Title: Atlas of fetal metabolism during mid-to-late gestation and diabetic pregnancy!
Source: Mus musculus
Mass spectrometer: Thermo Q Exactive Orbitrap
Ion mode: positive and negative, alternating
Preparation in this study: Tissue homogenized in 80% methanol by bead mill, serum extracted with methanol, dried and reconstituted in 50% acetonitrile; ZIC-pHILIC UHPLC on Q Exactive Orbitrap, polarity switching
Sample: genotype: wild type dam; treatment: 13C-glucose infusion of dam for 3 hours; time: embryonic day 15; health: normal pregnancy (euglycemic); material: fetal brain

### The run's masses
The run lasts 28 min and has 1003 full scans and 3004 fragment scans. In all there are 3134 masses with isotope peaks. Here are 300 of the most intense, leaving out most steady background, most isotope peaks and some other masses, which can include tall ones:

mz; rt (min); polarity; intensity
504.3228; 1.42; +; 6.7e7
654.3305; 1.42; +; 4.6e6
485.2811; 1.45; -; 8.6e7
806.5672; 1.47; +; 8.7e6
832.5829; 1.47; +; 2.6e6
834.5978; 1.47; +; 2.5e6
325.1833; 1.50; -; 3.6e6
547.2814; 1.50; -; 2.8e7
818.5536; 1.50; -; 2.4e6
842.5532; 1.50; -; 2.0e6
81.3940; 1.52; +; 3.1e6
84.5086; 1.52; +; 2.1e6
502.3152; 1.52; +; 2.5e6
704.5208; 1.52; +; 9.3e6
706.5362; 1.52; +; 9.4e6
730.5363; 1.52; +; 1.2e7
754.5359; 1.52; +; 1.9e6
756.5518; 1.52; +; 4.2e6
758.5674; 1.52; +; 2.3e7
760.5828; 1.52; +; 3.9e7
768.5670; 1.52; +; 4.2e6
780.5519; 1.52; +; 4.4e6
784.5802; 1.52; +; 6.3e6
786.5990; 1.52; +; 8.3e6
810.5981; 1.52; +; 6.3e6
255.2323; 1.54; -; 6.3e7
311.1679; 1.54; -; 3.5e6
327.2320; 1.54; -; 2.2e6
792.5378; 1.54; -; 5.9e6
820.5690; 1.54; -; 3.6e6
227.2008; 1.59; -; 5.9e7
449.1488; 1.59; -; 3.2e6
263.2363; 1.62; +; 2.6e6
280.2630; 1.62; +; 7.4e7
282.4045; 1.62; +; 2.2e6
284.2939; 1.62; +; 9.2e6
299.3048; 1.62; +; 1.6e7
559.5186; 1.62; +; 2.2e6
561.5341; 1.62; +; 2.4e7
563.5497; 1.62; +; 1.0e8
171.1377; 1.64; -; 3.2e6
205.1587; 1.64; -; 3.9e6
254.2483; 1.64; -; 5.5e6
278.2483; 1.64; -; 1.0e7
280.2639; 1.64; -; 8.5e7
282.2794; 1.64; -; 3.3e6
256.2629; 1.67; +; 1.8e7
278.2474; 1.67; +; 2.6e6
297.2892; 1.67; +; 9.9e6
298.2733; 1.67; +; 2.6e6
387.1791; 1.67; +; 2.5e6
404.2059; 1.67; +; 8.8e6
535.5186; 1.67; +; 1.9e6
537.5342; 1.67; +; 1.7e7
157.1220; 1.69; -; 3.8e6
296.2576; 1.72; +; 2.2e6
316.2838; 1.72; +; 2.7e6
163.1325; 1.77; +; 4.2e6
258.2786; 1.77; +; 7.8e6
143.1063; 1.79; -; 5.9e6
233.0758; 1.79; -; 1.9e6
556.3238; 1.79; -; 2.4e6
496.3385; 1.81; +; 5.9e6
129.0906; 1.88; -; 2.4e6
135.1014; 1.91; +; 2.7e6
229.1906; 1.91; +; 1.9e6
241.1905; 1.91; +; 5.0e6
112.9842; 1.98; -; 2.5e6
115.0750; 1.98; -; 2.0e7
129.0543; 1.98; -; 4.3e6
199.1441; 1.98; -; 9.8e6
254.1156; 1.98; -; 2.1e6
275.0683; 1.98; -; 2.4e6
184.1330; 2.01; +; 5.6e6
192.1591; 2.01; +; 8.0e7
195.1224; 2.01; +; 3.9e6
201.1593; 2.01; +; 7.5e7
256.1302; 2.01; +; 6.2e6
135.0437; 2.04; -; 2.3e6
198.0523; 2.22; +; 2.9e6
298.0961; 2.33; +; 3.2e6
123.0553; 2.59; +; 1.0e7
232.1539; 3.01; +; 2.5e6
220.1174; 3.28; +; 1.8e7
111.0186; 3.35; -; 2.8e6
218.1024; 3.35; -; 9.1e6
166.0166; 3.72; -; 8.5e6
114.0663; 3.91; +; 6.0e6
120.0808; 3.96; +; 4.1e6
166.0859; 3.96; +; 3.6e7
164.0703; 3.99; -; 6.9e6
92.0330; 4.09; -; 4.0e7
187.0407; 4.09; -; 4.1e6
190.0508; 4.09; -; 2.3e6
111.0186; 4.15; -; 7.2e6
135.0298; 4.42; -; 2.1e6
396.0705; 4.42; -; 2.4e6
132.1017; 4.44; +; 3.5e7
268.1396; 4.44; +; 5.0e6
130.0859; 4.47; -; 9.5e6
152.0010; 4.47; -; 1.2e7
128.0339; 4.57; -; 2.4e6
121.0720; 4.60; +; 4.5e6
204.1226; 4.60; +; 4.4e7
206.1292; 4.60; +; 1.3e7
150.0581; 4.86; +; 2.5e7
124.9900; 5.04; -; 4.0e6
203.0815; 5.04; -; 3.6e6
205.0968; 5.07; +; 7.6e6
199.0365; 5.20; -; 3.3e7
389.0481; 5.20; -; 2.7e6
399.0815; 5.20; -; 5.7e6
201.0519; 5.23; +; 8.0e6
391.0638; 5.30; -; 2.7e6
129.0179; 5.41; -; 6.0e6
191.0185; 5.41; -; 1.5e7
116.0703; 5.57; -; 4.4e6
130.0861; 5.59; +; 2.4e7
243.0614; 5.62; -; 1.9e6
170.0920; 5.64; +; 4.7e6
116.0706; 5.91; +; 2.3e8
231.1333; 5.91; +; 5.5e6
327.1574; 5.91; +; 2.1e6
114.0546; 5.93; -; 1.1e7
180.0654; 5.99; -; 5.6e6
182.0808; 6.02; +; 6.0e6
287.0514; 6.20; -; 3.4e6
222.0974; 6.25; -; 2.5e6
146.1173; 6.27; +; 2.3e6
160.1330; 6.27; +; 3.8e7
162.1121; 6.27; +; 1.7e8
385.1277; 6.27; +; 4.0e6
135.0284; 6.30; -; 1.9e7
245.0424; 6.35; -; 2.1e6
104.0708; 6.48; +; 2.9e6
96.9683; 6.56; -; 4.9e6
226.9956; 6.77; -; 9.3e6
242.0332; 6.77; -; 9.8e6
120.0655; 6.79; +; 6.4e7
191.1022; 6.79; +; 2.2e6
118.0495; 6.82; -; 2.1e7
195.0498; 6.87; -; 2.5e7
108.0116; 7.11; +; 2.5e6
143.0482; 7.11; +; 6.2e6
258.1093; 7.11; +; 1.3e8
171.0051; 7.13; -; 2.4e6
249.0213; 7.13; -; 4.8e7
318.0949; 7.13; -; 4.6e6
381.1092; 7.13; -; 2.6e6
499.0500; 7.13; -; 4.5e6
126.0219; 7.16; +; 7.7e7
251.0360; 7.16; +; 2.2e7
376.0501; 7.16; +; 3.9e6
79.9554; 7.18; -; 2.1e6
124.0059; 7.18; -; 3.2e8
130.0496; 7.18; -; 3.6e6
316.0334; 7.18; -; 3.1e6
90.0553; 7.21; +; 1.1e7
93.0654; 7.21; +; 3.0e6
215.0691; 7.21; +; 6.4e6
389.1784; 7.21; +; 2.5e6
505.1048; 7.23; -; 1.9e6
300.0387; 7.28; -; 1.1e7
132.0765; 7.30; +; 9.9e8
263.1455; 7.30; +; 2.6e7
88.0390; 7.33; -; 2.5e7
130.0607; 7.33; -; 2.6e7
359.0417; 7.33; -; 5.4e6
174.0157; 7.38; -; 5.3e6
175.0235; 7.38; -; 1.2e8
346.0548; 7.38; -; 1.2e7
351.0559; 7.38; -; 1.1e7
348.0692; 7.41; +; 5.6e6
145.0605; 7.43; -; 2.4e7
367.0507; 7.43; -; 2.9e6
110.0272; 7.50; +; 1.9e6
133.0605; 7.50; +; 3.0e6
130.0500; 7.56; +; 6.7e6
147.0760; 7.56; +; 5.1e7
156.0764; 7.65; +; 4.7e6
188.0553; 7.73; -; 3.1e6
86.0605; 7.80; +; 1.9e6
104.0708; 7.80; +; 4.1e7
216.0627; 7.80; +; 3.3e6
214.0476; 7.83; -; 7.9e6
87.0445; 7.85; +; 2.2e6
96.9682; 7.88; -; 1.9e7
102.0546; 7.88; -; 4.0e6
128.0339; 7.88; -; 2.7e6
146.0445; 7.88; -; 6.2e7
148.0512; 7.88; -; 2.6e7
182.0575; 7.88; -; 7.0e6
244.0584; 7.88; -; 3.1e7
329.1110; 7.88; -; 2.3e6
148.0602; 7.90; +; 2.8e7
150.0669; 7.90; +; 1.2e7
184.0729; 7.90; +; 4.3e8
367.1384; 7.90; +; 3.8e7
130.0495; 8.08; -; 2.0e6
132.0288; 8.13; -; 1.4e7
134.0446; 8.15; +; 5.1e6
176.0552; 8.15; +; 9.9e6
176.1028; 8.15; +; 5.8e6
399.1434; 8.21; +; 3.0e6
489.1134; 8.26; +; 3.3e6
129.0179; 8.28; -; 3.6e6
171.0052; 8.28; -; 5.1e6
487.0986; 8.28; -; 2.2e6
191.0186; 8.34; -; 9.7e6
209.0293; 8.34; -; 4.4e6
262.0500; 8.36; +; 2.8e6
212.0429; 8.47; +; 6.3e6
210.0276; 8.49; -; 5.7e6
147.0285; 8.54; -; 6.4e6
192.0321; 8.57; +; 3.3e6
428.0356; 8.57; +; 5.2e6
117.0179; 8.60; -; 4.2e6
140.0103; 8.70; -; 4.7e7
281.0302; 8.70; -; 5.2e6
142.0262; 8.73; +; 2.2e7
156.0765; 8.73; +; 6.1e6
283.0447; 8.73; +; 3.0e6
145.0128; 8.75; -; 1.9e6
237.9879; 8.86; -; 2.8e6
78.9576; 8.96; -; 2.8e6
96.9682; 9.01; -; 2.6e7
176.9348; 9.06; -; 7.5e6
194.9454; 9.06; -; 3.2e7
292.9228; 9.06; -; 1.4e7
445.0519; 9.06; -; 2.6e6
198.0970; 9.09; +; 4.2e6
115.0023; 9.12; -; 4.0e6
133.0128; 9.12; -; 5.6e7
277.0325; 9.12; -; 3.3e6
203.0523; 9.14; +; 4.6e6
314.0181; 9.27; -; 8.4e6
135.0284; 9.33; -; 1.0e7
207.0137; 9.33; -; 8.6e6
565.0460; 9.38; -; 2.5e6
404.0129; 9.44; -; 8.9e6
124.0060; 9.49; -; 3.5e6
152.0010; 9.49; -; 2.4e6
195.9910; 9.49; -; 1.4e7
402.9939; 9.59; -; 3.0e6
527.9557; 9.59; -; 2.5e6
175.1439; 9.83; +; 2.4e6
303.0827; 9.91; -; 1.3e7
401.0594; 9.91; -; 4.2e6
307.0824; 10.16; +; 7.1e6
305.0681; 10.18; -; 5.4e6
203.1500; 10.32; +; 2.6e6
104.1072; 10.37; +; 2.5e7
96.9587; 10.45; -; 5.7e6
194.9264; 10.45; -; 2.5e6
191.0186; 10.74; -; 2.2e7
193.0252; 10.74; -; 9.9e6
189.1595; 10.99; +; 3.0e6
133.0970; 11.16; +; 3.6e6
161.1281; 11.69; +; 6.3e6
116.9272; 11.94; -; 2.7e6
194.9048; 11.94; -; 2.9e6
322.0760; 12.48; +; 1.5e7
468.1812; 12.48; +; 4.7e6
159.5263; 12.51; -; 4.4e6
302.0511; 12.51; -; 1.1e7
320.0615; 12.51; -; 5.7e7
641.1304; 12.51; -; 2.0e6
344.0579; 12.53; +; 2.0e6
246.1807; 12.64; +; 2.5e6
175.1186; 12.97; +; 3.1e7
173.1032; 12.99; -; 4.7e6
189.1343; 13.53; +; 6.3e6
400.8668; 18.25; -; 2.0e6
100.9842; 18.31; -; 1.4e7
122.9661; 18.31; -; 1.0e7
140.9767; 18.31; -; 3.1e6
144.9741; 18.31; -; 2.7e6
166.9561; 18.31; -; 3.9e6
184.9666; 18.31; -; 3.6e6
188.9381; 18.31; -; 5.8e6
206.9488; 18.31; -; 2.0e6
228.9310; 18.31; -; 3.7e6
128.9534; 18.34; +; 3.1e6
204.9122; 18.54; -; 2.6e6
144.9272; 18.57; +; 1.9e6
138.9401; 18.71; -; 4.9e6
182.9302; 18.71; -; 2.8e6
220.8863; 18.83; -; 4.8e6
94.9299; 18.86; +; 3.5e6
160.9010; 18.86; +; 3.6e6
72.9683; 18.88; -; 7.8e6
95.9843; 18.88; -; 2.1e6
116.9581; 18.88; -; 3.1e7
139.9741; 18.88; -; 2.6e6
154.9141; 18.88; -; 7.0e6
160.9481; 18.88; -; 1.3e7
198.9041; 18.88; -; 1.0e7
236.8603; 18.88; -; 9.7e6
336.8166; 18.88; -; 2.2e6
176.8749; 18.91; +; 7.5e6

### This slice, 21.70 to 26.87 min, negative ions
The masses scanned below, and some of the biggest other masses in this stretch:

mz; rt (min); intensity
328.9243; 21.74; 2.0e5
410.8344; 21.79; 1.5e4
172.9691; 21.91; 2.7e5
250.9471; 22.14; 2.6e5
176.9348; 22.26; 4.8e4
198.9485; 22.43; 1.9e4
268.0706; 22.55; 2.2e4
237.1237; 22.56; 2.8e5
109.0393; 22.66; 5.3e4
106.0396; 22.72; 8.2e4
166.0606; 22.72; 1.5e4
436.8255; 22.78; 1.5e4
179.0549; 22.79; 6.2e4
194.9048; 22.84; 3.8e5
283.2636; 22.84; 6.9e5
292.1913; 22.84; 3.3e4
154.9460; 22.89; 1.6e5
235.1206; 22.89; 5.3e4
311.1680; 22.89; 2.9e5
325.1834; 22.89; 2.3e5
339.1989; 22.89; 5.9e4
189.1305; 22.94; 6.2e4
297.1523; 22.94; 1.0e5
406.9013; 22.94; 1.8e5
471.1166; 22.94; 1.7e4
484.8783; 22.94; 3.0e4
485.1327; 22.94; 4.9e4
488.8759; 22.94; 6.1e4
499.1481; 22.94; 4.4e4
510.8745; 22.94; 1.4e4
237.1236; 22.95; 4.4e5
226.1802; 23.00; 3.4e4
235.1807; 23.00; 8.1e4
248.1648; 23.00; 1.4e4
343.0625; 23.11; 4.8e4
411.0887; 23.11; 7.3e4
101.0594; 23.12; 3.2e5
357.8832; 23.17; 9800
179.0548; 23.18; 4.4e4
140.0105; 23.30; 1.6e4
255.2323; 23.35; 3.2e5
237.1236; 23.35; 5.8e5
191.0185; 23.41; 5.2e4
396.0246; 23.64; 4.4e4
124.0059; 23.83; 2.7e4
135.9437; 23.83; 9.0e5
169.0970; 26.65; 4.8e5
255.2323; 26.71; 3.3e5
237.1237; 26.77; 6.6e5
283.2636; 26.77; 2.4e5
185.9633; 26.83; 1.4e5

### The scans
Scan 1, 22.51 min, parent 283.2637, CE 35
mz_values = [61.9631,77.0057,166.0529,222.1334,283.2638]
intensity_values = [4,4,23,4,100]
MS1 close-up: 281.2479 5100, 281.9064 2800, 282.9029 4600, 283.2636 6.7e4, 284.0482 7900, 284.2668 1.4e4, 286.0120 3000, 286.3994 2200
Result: Ion formula probably C18H35O2-.

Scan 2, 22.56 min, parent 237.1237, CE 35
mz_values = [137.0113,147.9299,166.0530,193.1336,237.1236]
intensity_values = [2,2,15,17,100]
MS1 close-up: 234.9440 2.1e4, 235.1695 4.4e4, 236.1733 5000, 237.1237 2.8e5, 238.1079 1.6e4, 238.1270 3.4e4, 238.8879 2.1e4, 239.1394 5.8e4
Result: Ion formula probably C12H17N2O3-.

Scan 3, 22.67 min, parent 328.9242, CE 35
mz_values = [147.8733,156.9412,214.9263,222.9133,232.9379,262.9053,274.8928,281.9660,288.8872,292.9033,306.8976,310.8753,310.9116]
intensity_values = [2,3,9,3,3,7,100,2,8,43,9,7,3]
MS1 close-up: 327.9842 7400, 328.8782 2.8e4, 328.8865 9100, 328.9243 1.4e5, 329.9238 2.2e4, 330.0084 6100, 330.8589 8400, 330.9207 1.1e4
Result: Reads as inorganic or metal-containing ion.

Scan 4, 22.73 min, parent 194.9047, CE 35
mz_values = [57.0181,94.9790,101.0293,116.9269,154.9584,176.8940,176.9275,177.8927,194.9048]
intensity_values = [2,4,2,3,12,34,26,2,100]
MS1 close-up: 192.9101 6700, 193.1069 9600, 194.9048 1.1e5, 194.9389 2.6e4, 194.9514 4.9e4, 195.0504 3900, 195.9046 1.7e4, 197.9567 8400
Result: Reads as inorganic or metal-containing ion.

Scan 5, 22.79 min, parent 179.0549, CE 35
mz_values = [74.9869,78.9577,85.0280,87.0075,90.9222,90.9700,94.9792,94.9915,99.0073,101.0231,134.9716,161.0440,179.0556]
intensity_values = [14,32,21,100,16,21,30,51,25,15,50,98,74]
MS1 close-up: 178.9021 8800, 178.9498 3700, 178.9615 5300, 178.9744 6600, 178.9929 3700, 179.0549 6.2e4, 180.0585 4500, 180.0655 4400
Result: The ion is C6H11O6-.

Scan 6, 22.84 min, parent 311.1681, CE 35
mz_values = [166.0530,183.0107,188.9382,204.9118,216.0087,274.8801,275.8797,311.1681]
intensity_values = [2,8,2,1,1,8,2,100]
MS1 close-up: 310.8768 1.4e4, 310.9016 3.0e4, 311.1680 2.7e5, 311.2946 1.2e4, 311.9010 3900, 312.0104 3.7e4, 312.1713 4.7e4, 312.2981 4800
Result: C17H27O3S-; most likely C17H28O3S as [M-H]-. No structure assigned.

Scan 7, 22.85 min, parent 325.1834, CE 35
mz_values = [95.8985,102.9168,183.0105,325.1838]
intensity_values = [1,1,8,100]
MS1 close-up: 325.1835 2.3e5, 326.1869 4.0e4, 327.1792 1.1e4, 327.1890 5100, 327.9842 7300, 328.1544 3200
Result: C18H29O3S-; most likely C18H30O3S as [M-H]-. No structure assigned.

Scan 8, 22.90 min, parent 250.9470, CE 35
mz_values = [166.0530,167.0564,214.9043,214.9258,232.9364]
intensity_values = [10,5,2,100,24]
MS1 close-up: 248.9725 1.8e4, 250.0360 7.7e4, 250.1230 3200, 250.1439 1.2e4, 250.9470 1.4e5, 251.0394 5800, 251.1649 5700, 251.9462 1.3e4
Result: Reads as inorganic or metal-containing ion.

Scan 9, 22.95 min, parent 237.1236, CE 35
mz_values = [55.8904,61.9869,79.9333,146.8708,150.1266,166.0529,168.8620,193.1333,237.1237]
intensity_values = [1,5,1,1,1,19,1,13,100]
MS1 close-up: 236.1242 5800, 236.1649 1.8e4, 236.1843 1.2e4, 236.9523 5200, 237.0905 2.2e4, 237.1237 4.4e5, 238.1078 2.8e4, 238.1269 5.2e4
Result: Ion formula probably C12H17N2O3-. A better scan would help confirm this.

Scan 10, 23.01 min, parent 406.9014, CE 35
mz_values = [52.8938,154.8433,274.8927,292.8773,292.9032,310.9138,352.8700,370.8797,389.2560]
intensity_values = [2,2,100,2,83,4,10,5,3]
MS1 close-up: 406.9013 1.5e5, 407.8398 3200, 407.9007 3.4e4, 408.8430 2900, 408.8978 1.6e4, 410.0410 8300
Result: Reads as inorganic or metal-containing ion.

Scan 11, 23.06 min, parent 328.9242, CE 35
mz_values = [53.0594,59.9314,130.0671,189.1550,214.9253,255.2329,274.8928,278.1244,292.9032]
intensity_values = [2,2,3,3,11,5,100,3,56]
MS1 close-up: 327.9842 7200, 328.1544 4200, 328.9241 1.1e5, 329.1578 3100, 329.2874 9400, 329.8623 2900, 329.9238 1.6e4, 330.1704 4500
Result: Reads as inorganic or metal-containing ion.

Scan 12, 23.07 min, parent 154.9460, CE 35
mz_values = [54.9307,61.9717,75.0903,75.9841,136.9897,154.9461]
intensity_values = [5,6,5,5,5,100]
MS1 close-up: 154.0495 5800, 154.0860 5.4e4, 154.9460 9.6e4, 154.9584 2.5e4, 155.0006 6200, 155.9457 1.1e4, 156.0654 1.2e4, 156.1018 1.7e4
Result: Reads as inorganic or metal-containing ion.

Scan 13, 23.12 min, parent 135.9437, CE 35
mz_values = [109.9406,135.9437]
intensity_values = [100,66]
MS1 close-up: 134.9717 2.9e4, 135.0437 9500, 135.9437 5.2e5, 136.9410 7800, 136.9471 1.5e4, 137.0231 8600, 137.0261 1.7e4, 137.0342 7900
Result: Reads as inorganic or metal-containing ion. A better scan would help confirm this.

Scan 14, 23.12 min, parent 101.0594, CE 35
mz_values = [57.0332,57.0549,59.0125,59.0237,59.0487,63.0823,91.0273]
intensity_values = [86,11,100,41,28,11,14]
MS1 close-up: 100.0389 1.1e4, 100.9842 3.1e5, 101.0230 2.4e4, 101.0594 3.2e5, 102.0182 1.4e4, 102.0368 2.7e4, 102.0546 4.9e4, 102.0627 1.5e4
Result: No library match. No formula scored well. Mass differences fit C3H6 to 59.0125. The spectrum may be mixed.

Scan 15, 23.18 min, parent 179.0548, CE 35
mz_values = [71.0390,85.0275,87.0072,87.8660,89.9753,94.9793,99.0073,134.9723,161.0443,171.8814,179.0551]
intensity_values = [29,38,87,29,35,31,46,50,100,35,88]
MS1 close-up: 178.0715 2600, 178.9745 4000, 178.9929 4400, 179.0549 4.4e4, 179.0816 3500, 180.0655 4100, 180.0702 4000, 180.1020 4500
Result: The ion is C6H11O6-. Much of the strong signal is not assigned to this ion.

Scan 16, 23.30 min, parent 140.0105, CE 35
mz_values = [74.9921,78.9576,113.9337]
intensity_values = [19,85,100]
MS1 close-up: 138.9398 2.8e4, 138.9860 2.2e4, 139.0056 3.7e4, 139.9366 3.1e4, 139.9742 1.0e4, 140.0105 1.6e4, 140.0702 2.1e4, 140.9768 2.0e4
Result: Reads as inorganic or metal-containing ion. The spectrum may be mixed.

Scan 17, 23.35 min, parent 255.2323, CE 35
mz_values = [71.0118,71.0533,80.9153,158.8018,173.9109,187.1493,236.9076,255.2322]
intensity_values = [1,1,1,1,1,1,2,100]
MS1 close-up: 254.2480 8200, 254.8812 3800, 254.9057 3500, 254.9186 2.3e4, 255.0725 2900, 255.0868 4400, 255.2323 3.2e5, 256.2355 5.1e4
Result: Ion formula probably C16H31O2-.

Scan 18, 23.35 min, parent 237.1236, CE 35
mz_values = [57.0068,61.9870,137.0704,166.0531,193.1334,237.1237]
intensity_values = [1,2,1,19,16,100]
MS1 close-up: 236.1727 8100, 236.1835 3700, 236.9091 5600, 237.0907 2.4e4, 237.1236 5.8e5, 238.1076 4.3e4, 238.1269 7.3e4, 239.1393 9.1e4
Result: Ion formula probably C12H17N2O3-. A better scan would help confirm this.

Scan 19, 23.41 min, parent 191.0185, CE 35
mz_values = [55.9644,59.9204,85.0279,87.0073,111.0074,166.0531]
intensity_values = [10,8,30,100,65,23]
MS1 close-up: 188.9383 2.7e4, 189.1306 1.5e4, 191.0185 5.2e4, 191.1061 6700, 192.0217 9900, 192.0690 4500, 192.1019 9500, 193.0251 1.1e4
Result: The ion is C6H7O7-. A better scan would help confirm this.

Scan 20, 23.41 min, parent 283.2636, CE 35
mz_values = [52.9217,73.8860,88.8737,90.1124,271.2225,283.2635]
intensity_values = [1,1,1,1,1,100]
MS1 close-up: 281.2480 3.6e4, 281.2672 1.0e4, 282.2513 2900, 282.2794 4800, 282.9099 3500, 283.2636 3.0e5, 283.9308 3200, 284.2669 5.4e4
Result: The ion is C18H35O2-.

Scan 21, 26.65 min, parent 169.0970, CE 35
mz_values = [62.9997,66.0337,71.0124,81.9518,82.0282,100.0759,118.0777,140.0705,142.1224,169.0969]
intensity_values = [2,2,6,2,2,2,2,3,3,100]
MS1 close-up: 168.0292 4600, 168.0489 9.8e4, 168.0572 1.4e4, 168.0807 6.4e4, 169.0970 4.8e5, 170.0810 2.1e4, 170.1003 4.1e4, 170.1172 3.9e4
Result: The ion is C8H13N2O2-. A better scan would help confirm this.

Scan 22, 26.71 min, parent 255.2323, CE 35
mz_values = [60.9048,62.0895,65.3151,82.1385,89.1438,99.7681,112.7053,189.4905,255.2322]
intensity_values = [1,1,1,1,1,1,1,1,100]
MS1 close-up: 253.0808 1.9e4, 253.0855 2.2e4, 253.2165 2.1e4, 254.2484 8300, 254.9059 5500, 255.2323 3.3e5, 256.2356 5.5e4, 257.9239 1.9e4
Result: Ion formula probably C16H31O2-. A better scan would help confirm this.

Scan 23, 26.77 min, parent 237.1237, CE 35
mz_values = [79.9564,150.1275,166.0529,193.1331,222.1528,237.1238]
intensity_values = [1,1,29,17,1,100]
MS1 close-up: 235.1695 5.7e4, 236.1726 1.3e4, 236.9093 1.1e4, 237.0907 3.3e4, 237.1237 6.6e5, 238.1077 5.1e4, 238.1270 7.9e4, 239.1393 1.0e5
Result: Ion formula probably C12H17N2O3-.

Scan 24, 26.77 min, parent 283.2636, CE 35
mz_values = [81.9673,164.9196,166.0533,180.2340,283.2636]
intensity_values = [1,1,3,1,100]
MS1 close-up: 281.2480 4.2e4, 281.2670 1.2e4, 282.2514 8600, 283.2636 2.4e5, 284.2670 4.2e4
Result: The ion is C18H35O2-.

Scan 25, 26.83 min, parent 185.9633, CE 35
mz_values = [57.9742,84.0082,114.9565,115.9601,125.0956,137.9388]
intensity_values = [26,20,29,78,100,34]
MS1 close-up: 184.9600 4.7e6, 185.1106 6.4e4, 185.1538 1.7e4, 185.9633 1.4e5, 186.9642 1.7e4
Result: Reads as inorganic or metal-containing ion.

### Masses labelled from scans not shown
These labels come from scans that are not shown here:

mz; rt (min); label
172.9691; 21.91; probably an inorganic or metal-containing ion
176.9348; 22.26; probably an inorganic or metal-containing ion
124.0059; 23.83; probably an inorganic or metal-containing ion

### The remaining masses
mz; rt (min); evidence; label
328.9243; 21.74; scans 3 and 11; probably an inorganic or metal-containing ion
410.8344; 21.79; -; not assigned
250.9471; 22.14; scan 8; probably an inorganic or metal-containing ion
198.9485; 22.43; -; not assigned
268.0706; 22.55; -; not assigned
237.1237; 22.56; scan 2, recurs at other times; tentatively C12H17N2O3- (perhaps background, or a peak's tail)
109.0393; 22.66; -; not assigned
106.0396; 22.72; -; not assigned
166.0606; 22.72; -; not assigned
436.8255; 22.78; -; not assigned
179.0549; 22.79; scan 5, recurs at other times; probably C6H11O6- (perhaps background, or a peak's tail)
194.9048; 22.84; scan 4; probably an inorganic or metal-containing ion
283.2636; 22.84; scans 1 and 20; tentatively C18H35O2-
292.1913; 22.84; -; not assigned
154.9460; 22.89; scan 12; probably an inorganic or metal-containing ion
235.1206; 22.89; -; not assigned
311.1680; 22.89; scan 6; probably C17H28O3S [M-H]-
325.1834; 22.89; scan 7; probably C18H30O3S [M-H]-
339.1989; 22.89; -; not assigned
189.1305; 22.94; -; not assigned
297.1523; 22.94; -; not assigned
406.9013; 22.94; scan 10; probably an inorganic or metal-containing ion
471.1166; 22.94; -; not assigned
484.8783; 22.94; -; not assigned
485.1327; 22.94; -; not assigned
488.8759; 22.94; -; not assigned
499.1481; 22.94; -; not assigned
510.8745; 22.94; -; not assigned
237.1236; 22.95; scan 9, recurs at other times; tentatively C12H17N2O3- (perhaps background, or a peak's tail)
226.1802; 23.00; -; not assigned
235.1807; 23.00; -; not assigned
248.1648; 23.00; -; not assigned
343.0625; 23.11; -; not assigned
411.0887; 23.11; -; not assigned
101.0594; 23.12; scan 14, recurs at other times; not assigned (perhaps background, or a peak's tail)
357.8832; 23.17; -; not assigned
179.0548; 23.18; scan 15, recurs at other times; probably C6H11O6- (the spectrum may be mixed) (perhaps background, or a peak's tail)
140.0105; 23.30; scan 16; probably an inorganic or metal-containing ion
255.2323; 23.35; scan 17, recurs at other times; tentatively C16H31O2- (perhaps background, or a peak's tail)
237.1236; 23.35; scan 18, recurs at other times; tentatively C12H17N2O3- (perhaps background, or a peak's tail)
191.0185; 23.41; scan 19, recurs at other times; probably C6H7O7- (perhaps background, or a peak's tail)
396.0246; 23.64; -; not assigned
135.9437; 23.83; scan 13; probably an inorganic or metal-containing ion
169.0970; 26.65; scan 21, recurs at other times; probably C8H13N2O2- (perhaps background, or a peak's tail)
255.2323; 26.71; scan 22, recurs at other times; tentatively C16H31O2- (perhaps background, or a peak's tail)
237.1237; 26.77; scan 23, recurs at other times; tentatively C12H17N2O3- (perhaps background, or a peak's tail)
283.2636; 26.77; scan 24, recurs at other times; probably C18H35O2- (perhaps background, or a peak's tail)
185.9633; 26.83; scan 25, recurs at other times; probably an inorganic or metal-containing ion (perhaps background, or a peak's tail)